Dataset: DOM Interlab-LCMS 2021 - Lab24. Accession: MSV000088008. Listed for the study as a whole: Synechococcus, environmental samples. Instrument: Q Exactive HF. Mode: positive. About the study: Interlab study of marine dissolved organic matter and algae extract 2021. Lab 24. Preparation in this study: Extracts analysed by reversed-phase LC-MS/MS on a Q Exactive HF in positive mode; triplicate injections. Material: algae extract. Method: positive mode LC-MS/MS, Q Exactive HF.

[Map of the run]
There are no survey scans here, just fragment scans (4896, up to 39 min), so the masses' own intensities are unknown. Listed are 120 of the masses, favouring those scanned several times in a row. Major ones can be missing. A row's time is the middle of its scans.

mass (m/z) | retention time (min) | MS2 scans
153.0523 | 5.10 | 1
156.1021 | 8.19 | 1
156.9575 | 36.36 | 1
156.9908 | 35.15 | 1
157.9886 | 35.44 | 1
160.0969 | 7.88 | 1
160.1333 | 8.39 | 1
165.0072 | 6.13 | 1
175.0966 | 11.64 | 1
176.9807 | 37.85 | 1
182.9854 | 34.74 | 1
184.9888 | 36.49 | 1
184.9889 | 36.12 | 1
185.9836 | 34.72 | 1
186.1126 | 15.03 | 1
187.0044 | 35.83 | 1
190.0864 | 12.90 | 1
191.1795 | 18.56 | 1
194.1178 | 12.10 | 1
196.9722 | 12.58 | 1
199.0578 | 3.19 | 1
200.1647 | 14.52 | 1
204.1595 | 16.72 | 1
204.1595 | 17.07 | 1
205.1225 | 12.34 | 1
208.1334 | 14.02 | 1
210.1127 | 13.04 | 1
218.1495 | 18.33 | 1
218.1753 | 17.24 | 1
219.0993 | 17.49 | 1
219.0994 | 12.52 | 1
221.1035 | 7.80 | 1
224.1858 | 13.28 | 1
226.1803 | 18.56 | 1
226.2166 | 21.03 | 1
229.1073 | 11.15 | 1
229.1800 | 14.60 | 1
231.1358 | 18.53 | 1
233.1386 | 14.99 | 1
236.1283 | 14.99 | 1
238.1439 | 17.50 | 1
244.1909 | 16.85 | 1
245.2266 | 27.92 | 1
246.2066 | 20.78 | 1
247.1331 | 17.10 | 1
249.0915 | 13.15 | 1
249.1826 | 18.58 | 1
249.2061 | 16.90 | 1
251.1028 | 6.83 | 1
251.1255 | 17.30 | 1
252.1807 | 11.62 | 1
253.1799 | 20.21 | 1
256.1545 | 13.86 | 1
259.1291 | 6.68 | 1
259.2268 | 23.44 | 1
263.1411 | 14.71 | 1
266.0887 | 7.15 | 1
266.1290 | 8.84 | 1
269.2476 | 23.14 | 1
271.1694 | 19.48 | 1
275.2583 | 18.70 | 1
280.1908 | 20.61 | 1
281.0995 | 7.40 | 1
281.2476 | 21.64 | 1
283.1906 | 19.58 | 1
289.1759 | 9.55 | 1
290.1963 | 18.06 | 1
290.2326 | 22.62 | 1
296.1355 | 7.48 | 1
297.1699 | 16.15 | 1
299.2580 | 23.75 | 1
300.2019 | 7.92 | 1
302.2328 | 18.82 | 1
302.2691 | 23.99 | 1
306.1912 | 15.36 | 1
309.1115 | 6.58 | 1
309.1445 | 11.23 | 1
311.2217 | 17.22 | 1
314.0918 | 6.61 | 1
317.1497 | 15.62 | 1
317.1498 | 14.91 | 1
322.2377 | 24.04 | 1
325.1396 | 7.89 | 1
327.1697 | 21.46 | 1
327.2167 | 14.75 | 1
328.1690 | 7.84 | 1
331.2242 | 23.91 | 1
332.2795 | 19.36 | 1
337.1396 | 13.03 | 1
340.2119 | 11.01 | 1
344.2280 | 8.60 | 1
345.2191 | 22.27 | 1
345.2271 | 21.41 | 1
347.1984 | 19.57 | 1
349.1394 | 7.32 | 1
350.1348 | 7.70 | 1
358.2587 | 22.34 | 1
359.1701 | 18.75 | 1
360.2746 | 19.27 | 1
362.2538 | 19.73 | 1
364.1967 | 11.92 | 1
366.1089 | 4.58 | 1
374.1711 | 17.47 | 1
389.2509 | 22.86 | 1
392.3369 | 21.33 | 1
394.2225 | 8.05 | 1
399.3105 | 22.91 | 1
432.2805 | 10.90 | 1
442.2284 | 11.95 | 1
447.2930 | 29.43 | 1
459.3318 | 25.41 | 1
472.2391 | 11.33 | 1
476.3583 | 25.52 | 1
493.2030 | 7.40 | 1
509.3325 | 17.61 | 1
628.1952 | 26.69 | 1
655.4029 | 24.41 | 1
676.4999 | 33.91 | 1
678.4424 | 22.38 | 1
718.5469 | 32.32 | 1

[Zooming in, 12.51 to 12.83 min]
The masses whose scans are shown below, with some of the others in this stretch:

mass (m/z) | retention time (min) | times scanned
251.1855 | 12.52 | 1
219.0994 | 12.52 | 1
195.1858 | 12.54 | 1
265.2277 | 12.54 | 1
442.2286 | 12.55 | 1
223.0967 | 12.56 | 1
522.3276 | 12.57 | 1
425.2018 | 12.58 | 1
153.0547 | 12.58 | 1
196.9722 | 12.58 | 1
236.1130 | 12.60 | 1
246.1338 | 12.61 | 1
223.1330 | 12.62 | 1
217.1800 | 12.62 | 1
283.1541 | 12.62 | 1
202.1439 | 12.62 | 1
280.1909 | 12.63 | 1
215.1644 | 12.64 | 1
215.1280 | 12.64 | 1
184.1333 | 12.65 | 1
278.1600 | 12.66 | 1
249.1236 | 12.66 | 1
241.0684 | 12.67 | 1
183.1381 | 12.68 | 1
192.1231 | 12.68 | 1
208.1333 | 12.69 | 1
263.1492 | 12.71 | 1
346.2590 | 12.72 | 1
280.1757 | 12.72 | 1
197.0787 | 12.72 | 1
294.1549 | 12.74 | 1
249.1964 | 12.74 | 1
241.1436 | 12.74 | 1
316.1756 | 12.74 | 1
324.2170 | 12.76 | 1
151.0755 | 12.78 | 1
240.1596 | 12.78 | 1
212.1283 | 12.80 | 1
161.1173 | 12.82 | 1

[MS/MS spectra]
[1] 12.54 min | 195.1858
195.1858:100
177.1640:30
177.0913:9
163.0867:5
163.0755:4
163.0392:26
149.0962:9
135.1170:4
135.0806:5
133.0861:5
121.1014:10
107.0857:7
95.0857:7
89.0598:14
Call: Low-mass fragments fit 135.1170 C10H15+, 107.0857 C8H11+, 95.0857 C7H11+.

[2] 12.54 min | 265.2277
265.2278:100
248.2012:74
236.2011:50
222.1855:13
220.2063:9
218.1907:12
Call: Composition C16H29N2O+; not identified further. Confidence 0.94.
Peak formulas, by exact mass: 218.1907 C15H24N+ (loss of CH5NO); 220.2063 C15H26N+ (loss of CH3NO); 222.1855 C14H24NO+ (loss of C2H5N); 236.2011 C15H26NO+ (loss of CH3N); 248.2012 C16H26NO+ (loss of NH3); 265.2278 precursor

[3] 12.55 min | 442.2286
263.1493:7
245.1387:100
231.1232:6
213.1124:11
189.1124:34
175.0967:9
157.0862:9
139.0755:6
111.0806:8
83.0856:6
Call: Ion C18H36NO11+, likely [M+NH4]+ of C18H32O11; structure open. Confidence 0.99.
Peak formulas, by exact mass: 83.0856 C6H11+; 111.0806 C7H11O+; 139.0755 C8H11O2+; 157.0862 C8H13O3+; 175.0967 C8H15O4+; 189.1124 C9H17O4+; 213.1124 C11H17O4+; 231.1232 C11H19O5+; 245.1387 C12H21O5+; 263.1493 C12H23O6+

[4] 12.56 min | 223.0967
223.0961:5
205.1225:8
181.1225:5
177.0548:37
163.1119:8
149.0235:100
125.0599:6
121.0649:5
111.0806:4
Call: Tentatively Diethyl phthalate, CCOC(=O)c1ccccc1C(=O)OCC or a related isomer (C12H14O4, [M+H]+). Confidence 0.60.
Peak formulas, by exact mass: 111.0806 C7H11O+; 121.0649 C8H9O+; 125.0599 C7H9O2+ (loss of C5H6O2); 149.0235 C8H5O3+ (loss of C4H10O); 177.0548 C10H9O3+ (loss of C2H6O); 223.0961 precursor
Ranked candidates for C12H14O4 [M+H]+: Diethyl phthalate, CCOC(=O)c1ccccc1C(=O)OCC, p=0.23; not listed, p=0.77

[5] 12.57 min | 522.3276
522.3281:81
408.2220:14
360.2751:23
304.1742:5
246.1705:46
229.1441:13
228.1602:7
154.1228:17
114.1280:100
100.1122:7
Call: Tentative composition C25H48NO10+. Confidence 0.58.
Peak formulas, by exact mass: 100.1122 C6H14N+; 114.1280 C7H16N+; 154.1228 C9H16NO+; 228.1602 C12H22NO3+; 229.1441 C12H21O4+; 246.1705 C12H24NO4+; 360.2751 C19H38NO5+; 522.3281 precursor

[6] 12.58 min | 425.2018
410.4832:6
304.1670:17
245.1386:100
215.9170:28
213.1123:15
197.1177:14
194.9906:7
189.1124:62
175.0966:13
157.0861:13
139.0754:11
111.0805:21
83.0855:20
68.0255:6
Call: Appears at about the same time as scan 3, and the two masses fit one molecule, C18H32O11, as [M+NH4]+ there and [M+H]+ here. Tentatively the lipid MGMG 9:1;O2 (C18H32O11, [M+H]+). Confidence 0.62.
Peak formulas, by exact mass: 83.0855 C6H11+; 111.0805 C7H11O+; 139.0754 C8H11O2+; 157.0861 C8H13O3+; 175.0966 C8H15O4+; 189.1124 C9H17O4+; 197.1177 C11H17O3+; 213.1123 C11H17O4+; 245.1386 C12H21O5+

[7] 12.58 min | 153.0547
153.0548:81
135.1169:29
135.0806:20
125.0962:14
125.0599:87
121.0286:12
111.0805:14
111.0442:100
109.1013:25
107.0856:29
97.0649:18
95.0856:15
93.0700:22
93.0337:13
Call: Ion C8H9O3+, likely [M+H]+ of C8H8O3; structure open. Confidence 0.75.
Peak formulas, by exact mass: 93.0337 C6H5O+ (loss of C2H4O2); 97.0649 C6H9O+ (loss of C2O2); 111.0442 C6H7O2+ (loss of C2H2O); 121.0286 C7H5O2+ (loss of CH4O); 125.0599 C7H9O2+ (loss of CO); 153.0548 precursor

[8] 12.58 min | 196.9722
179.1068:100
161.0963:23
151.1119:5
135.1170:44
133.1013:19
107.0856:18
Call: Not annotated.

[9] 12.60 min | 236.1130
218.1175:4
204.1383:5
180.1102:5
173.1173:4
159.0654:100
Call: Tentatively triacetin, CC(=O)OCC(COC(C)=O)OC(C)=O or a related isomer (C9H14O6, [M+NH4]+). Confidence 0.61.
Peak formulas, by exact mass: 159.0654 C7H11O4+ (loss of C2H7NO2)
Ranked candidates for C9H14O6 [M+NH4]+: triacetin, CC(=O)OCC(COC(C)=O)OC(C)=O, p=0.38; 1,1-diacetyloxypropan-2-yl acetate, CC(=O)OC(C)C(OC(C)=O)OC(C)=O, p=0.08; not listed, p=0.54

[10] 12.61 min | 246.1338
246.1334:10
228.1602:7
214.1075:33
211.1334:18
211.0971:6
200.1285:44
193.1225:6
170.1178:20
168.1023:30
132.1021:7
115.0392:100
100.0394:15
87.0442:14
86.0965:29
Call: Level 3: related to the [M+H]+ ion of 2-(3-carboxypropanoylamino)-3-methylpentanoic acid, CCC(C)C(N=C(O)CCC(=O)O)C(=O)O, with +CH2 (+14.0157 Da). (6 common, 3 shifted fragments) Ion C11H20NO5+, neutral C11H19NO5. The formula is firmer than the structure.
Peak formulas, by exact mass: 86.0965 C5H12N+; 87.0442 C4H7O2+; 100.0394 C4H6NO2+; 115.0392 C5H7O3+; 132.1021 C6H14NO2+; 168.1023 C9H14NO2+ (loss of C2H6O3); 200.1285 C10H18NO3+ (loss of CH2O2); 214.1075 C10H16NO4+ (loss of CH4O); 246.1334 precursor

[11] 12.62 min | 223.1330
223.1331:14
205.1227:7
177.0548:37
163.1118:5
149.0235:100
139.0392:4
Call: Ion C13H19O3+, likely [M+H]+ of C13H18O3; structure open. Some main peaks are unassigned, so the spectrum may be mixed.

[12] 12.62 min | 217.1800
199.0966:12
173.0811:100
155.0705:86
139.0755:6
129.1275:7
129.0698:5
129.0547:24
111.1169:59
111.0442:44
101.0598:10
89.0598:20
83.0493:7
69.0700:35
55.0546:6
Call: Ion C12H25O3+, likely [M+H]+ of C12H24O3; structure open.

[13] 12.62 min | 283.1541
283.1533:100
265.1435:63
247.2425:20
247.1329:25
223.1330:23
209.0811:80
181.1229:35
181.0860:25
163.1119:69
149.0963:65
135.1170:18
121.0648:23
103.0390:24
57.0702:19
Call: Composition C15H23O5+; not identified further. Confidence 1.00.
Peak formulas, by exact mass: 57.0702 C4H9+; 103.0390 C4H7O3+; 121.0648 C8H9O+; 135.1170 C10H15+; 149.0963 C10H13O+; 163.1119 C11H15O+; 181.0860 C10H13O3+; 181.1229 C11H17O2+; 209.0811 C11H13O4+ (loss of C4H10O); 223.1330 C13H19O3+ (loss of C2H4O2); 247.1329 C15H19O3+ (loss of 2 H2O); 265.1435 C15H21O4+ (loss of H2O); 283.1533 precursor

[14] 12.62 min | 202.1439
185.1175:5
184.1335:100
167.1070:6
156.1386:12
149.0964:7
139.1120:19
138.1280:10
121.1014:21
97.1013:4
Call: Tentatively 10-amino-10-oxodecanoic acid, NC(=O)CCCCCCCCC(=O)O (C10H19NO3, [M+H]+). Confidence 0.62. Class: Fatty Acyls.
Peak formulas, by exact mass: 97.1013 C7H13+; 138.1280 C9H16N+ (loss of CH2O2 + H2O); 139.1120 C9H15O+ (loss of CH5NO2); 149.0964 C10H13O+ (loss of 2 H2O + NH3); 156.1386 C9H18NO+ (loss of CH2O2); 167.1070 C10H15O2+ (loss of H2O + NH3); 184.1335 C10H18NO2+ (loss of H2O); 185.1175 C10H17O3+ (loss of NH3)
Ranked candidates for C10H19NO3 [M+H]+: 10-amino-10-oxodecanoic acid, NC(=O)CCCCCCCCC(=O)O, p=0.62; 8-amino-3,6-dimethyl-8-oxooctanoic acid, CC(CCC(C)CC(=O)O)CC(N)=O, p=0.08; not listed, p=0.30

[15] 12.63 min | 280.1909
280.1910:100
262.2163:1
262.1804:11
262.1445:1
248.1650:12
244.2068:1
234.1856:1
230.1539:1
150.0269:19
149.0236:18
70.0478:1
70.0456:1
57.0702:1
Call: Tentative composition C16H26NO3+. Confidence 0.58.
Peak formulas, by exact mass: 57.0702 C4H9+; 149.0236 C8H5O3+; 230.1539 C15H20NO+; 234.1856 C15H24NO+ (loss of CH2O2); 248.1650 C15H22NO2+ (loss of CH4O); 262.1804 C16H24NO2+ (loss of H2O); 280.1910 precursor

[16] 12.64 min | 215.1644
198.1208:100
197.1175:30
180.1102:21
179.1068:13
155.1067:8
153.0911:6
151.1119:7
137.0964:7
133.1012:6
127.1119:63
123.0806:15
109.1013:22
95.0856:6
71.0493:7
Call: Ion C12H23O3+, likely [M+H]+ of C12H22O3; structure open. Some main peaks are unassigned, so the spectrum may be mixed.

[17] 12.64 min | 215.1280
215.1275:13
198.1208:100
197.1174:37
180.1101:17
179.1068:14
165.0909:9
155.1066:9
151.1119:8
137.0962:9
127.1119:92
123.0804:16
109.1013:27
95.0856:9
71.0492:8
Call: Ion C11H19O4+, likely [M+H]+ of C11H18O4; structure open. Confidence 0.95.
Peak formulas, by exact mass: 71.0492 C4H7O+; 95.0856 C7H11+; 109.1013 C8H13+; 123.0804 C8H11O+ (loss of C3H8O3); 127.1119 C8H15O+ (loss of C3H4O3); 137.0962 C9H13O+ (loss of C2H6O3); 151.1119 C10H15O+ (loss of CH2O2 + H2O); 155.1066 C9H15O2+ (loss of C2H4O2); 165.0909 C10H13O2+; 179.1068 C11H15O2+ (loss of 2 H2O); 197.1174 C11H17O3+ (loss of H2O); 215.1275 precursor

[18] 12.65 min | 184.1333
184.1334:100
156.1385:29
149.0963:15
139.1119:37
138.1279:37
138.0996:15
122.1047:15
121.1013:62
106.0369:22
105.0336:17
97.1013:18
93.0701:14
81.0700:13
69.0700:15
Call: Composition C10H18NO2+; not identified further. Confidence 1.00.
Peak formulas, by exact mass: 69.0700 C5H9+; 81.0700 C6H9+; 93.0701 C7H9+ (loss of C3H9NO2); 97.1013 C7H13+ (loss of C3H5NO2); 138.1279 C9H16N+ (loss of CH2O2); 139.1119 C9H15O+ (loss of CH3NO); 149.0963 C10H13O+ (loss of H2O + NH3); 156.1385 C9H18NO+ (loss of CO); 184.1334 precursor
Ranked candidates: azacycloundecane-2,11-dione, O=C1CCCCCCCCC(=O)N1 as [M+H]+, p=0.08; 10-amino-10-oxodecanoic acid, NC(=O)CCCCCCCCC(=O)O as [M+H-H2O]+, p=0.05; not listed, p=0.87

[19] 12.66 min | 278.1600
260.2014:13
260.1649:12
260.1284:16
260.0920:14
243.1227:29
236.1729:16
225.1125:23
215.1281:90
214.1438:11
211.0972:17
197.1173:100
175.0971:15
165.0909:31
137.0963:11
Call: Ion C12H24NO6+, likely [M+NH4]+ of C12H20O6; structure open. Confidence 0.97.
Peak formulas, by exact mass: 137.0963 C9H13O+; 165.0909 C10H13O2+; 175.0971 C8H15O4+; 197.1173 C11H17O3+; 211.0972 C11H15O4+; 214.1438 C11H20NO3+ (loss of CH2O2 + H2O); 215.1281 C11H19O4+ (loss of CH5NO2); 225.1125 C12H17O4+ (loss of 2 H2O + NH3); 243.1227 C12H19O5+ (loss of H2O + NH3)

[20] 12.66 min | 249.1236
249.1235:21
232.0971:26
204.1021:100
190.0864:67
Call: Ion C13H17N2O3+, likely [M+H]+ of C13H16N2O3; structure open. Confidence 0.93.
Peak formulas, by exact mass: 190.0864 C11H12NO2+ (loss of C2H5NO); 204.1021 C12H14NO2+ (loss of CH3NO); 232.0971 C13H14NO3+ (loss of NH3); 249.1235 precursor
Ranked candidates for C13H16N2O3 [M+H]+: 2-(5-methoxy-1,3-dimethyl-2-oxoindol-3-yl)acetamide, COc1ccc2c(c1)C(C)(CC(N)=O)C(=O)N2C, p=0.30; not listed, p=0.70

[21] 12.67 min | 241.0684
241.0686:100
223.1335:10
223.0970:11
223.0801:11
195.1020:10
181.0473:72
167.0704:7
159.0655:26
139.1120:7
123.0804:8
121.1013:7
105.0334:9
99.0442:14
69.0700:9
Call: Tentative composition C9H14NaO6+. Confidence 0.87.
Peak formulas, by exact mass: 69.0700 C5H9+; 99.0442 C5H7O2+; 105.0334 C7H5O+; 123.0804 C8H11O+; 159.0655 C7H11O4+ (loss of C2H3NaO2); 167.0704 C9H11O3+; 181.0473 C7H10NaO4+ (loss of C2H4O2); 241.0686 precursor
Ranked candidates for C9H14O6 [M+Na]+: triacetin, CC(=O)OCC(COC(C)=O)OC(C)=O, p=0.25; not listed, p=0.75

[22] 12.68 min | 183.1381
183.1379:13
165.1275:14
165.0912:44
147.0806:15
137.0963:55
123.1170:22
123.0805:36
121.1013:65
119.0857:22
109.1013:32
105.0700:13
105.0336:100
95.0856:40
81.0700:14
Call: Ion C11H19O2+, likely [M+H]+ of C11H18O2; structure open. Confidence 0.73.
Peak formulas, by exact mass: 81.0700 C6H9+; 95.0856 C7H11+ (loss of C4H8O2); 105.0700 C8H9+; 109.1013 C8H13+ (loss of C3H6O2); 119.0857 C9H11+; 123.0805 C8H11O+ (loss of C3H8O); 123.1170 C9H15+ (loss of C2H4O2); 137.0963 C9H13O+ (loss of C2H6O); 165.1275 C11H17O+ (loss of H2O); 183.1379 precursor
Ranked candidates for C11H18O2 [M+H]+: geranyl formate, CC(C)=CCCC(C)=CCOC=O, p=0.07; 6-(3-hexenyl)tetrahydro-2H-pyran-2-one, CCC=CCCC1CCCC(=O)O1, p=0.07; not listed, p=0.86

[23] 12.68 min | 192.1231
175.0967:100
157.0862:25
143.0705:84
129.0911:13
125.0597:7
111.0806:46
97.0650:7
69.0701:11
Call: Composition C8H18NO4+; not identified further. Confidence 1.00.
Peak formulas, by exact mass: 69.0701 C5H9+; 97.0650 C6H9O+; 111.0806 C7H11O+; 125.0597 C7H9O2+; 129.0911 C7H13O2+ (loss of CH5NO2); 143.0705 C7H11O3+; 157.0862 C8H13O3+ (loss of H2O + NH3); 175.0967 C8H15O4+ (loss of NH3)

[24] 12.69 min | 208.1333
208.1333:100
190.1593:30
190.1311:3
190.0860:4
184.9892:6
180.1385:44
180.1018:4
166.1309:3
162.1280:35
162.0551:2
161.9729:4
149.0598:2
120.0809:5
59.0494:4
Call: Composition C12H18NO2+; not identified further. Confidence 0.99. Class: Pyridines and derivatives.
Peak formulas, by exact mass: 59.0494 C3H7O+; 120.0809 C8H10N+ (loss of C4H8O2); 149.0598 C9H9O2+ (loss of C3H9N); 162.1280 C11H16N+ (loss of CH2O2); 180.1018 C10H14NO2+ (loss of C2H4); 180.1385 C11H18NO+ (loss of CO); 208.1333 precursor

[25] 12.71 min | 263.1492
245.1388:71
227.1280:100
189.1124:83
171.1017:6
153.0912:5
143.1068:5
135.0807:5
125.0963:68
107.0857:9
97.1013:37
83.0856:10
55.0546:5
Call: Likely the lipid MG 9:1;O2 (C12H22O6, [M+H]+). Confidence 0.77.
Peak formulas, by exact mass: 55.0546 C4H7+; 83.0856 C6H11+; 97.1013 C7H13+; 107.0857 C8H11+; 125.0963 C8H13O+; 135.0807 C9H11O+; 143.1068 C8H15O2+; 153.0912 C9H13O2+; 171.1017 C9H15O3+ (loss of C3H8O3); 189.1124 C9H17O4+ (loss of C3H6O2); 227.1280 C12H19O4+ (loss of 2 H2O); 245.1388 C12H21O5+ (loss of H2O)

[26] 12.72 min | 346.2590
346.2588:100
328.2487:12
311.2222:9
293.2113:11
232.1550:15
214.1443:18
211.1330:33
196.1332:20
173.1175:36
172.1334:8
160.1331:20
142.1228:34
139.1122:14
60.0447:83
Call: Ion C18H36NO5+; neutral C18H35NO5, RDBE 2; structure open.
Peak formulas, by exact mass: 60.0447 C2H6NO+; 139.1122 C9H15O+; 142.1228 C8H16NO+; 160.1331 C8H18NO2+; 172.1334 C9H18NO2+; 173.1175 C9H17O3+; 214.1443 C11H20NO3+; 232.1550 C11H22NO4+; 293.2113 C18H29O3+ (loss of 2 H2O + NH3); 311.2222 C18H31O4+ (loss of H2O + NH3); 328.2487 C18H34NO4+ (loss of H2O); 346.2588 precursor

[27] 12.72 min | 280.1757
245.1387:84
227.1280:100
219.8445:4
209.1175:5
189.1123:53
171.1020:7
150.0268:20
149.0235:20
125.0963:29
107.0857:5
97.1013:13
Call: Appears at about the same time as scan 25, and together they fit one molecule, C12H22O6, as [M+H]+ there and [M+NH4]+ here. C12H22O6, [M+NH4]+: MG 9:1;O2 or an isomer (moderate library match). The places of the oxygens and of any double bond are not determined. Belongs to monoacylglycerol.
Peak formulas, by exact mass: 107.0857 C8H11+; 125.0963 C8H13O+; 171.1020 C9H15O3+; 227.1280 C12H19O4+ (loss of 2 H2O + NH3); 245.1387 C12H21O5+ (loss of H2O + NH3)

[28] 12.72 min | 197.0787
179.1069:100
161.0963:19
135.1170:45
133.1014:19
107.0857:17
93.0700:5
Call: Tentative composition C8H14NaO4+. Some main peaks are unassigned, so the spectrum may be mixed.

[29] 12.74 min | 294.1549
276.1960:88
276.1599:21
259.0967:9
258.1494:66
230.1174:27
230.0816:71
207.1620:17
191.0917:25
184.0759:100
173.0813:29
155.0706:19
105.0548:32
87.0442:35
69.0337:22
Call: Low-mass fragments fit 173.0813 C8H13O4+, 105.0548 C4H9O3+, 87.0442 C4H7O2+, 69.0337 C4H5O+.

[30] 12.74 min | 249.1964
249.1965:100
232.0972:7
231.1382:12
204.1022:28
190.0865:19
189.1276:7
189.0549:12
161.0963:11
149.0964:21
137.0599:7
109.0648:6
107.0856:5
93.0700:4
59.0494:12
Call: Low-mass fragments fit 149.0964 C10H13O+, 109.0648 C7H9O+, 107.0856 C8H11+, 93.0700 C7H9+, 59.0494 C3H7O+.

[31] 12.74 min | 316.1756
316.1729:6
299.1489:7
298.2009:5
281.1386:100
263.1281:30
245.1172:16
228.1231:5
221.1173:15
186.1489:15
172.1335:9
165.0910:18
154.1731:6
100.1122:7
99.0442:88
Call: Composition C15H26NO6+; not identified further. Confidence 0.98.
Peak formulas, by exact mass: 99.0442 C5H7O2+; 165.0910 C10H13O2+; 172.1335 C9H18NO2+; 186.1489 C10H20NO2+; 221.1173 C13H17O3+; 228.1231 C11H18NO4+ (loss of C4H8O2); 245.1172 C15H17O3+; 263.1281 C15H19O4+ (loss of 2 H2O + NH3); 281.1386 C15H21O5+ (loss of H2O + NH3); 299.1489 C15H23O6+ (loss of NH3); 316.1729 precursor

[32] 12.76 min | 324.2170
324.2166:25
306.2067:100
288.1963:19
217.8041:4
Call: Ion C18H30NO4+, likely [M+H]+ of C18H29NO4; structure open. Confidence 0.95.
Peak formulas, by exact mass: 288.1963 C18H26NO2+ (loss of 2 H2O); 306.2067 C18H28NO3+ (loss of H2O); 324.2166 precursor
Ranked candidates for C18H29NO4 [M+H]+: CCCCCC(O)C=CCN(C)CC(O)c1ccc(O)c(O)c1, p=0.12; not listed, p=0.88

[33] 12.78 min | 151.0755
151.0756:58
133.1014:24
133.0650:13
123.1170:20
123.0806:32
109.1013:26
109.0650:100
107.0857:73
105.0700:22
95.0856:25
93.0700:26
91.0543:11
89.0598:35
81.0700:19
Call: Ion C9H11O2+, likely [M+H]+ of C9H10O2; structure open. Confidence 0.80.
Peak formulas, by exact mass: 81.0700 C6H9+ (loss of C3H2O2); 91.0543 C7H7+ (loss of C2H4O2); 93.0700 C7H9+ (loss of C2H2O2); 95.0856 C7H11+ (loss of C2O2); 105.0700 C8H9+ (loss of CH2O2); 107.0857 C8H11+ (loss of CO2); 109.0650 C7H9O+ (loss of C2H2O); 123.0806 C8H11O+ (loss of CO); 133.0650 C9H9O+ (loss of H2O); 151.0756 precursor

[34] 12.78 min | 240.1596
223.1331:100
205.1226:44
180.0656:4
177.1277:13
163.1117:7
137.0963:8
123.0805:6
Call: Composition C13H22NO3+; not identified further. Confidence 1.00.
Peak formulas, by exact mass: 123.0805 C8H11O+; 137.0963 C9H13O+; 163.1117 C11H15O+ (loss of C2H7NO2); 177.1277 C12H17O+ (loss of CH5NO2); 205.1226 C13H17O2+ (loss of H2O + NH3); 223.1331 C13H19O3+ (loss of NH3)

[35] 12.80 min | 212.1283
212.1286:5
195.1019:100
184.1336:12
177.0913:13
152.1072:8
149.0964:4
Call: Composition C11H18NO3+; not identified further. Confidence 0.99.
Peak formulas, by exact mass: 149.0964 C10H13O+ (loss of CH5NO2); 152.1072 C9H14NO+ (loss of C2H4O2); 177.0913 C11H13O2+ (loss of H2O + NH3); 184.1336 C10H18NO2+ (loss of CO); 195.1019 C11H15O3+ (loss of NH3); 212.1286 precursor

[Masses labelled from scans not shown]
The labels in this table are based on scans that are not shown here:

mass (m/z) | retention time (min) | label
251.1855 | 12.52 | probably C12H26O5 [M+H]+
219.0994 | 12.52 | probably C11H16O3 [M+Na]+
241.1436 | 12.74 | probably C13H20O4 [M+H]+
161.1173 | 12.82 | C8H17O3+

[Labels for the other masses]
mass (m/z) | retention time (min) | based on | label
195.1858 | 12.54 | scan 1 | unassigned
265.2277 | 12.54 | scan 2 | C16H29N2O+
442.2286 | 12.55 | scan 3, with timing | probably [M+NH4]+ of the molecule that gives 425.2018 (tentatively MGMG 9:1;O2)
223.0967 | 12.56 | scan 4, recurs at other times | tentatively Diethyl phthalate or an isomer, C12H14O4 [M+H]+, usually a lab contaminant (perhaps background, or a peak's tail)
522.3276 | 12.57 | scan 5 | tentatively C25H48NO10+
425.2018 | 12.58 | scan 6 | tentatively MGMG 9:1;O2, C18H32O11 [M+H]+
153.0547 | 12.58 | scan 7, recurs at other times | probably C8H8O3 [M+H]+ (perhaps background, or a peak's tail)
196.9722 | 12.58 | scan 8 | unassigned
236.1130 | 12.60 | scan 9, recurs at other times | tentatively triacetin or an isomer, C9H14O6 [M+NH4]+ (perhaps background, or a peak's tail)
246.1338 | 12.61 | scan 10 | probably C11H19NO5 [M+H]+
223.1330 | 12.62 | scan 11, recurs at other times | probably C13H18O3 [M+H]+ (the spectrum may be mixed) (perhaps background, or a peak's tail)
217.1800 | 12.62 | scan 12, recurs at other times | probably C12H24O3 [M+H]+ (perhaps background, or a peak's tail)
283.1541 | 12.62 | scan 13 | C15H23O5+
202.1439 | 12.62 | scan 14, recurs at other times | tentatively 10-amino-10-oxodecanoic acid, C10H19NO3 [M+H]+ (perhaps background, or a peak's tail)
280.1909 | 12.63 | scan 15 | tentatively C16H26NO3+
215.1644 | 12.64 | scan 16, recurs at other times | probably C12H22O3 [M+H]+ (the spectrum may be mixed) (perhaps background, or a peak's tail)
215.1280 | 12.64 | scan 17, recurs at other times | probably C11H18O4 [M+H]+ (perhaps background, or a peak's tail)
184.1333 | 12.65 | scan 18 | C10H18NO2+
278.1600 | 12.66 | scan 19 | probably C12H20O6 [M+NH4]+
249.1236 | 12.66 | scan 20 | probably C13H16N2O3 [M+H]+
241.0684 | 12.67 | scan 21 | tentatively C9H14NaO6+
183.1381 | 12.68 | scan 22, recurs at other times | probably C11H18O2 [M+H]+ (perhaps background, or a peak's tail)
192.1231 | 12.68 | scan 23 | C8H18NO4+
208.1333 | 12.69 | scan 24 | C12H18NO2+
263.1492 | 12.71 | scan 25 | likely MG 9:1;O2, C12H22O6 [M+H]+
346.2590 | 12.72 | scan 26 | C18H36NO5+
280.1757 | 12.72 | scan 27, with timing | probably [M+NH4]+ of the molecule that gives 263.1492 (likely MG 9:1;O2)
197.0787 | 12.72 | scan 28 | tentatively C8H14NaO4+ (the spectrum may be mixed)
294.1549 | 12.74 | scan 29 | unassigned
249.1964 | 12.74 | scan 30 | unassigned
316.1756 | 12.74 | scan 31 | C15H26NO6+
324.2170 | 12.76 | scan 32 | probably C18H29NO4 [M+H]+
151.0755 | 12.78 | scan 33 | probably C9H10O2 [M+H]+
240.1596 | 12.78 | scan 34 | C13H22NO3+
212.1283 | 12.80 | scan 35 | C11H18NO3+

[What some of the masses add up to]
- At 12.58 min, 2 masses probably come from one molecule, tentatively MGMG 9:1;O2 (C18H32O11): 425.2018 [M+H]+ and 442.2286 [M+NH4]+.
- At 12.71 min, 2 masses probably come from one molecule, likely MG 9:1;O2 (C12H22O6): 263.1492 [M+H]+ and 280.1757 [M+NH4]+.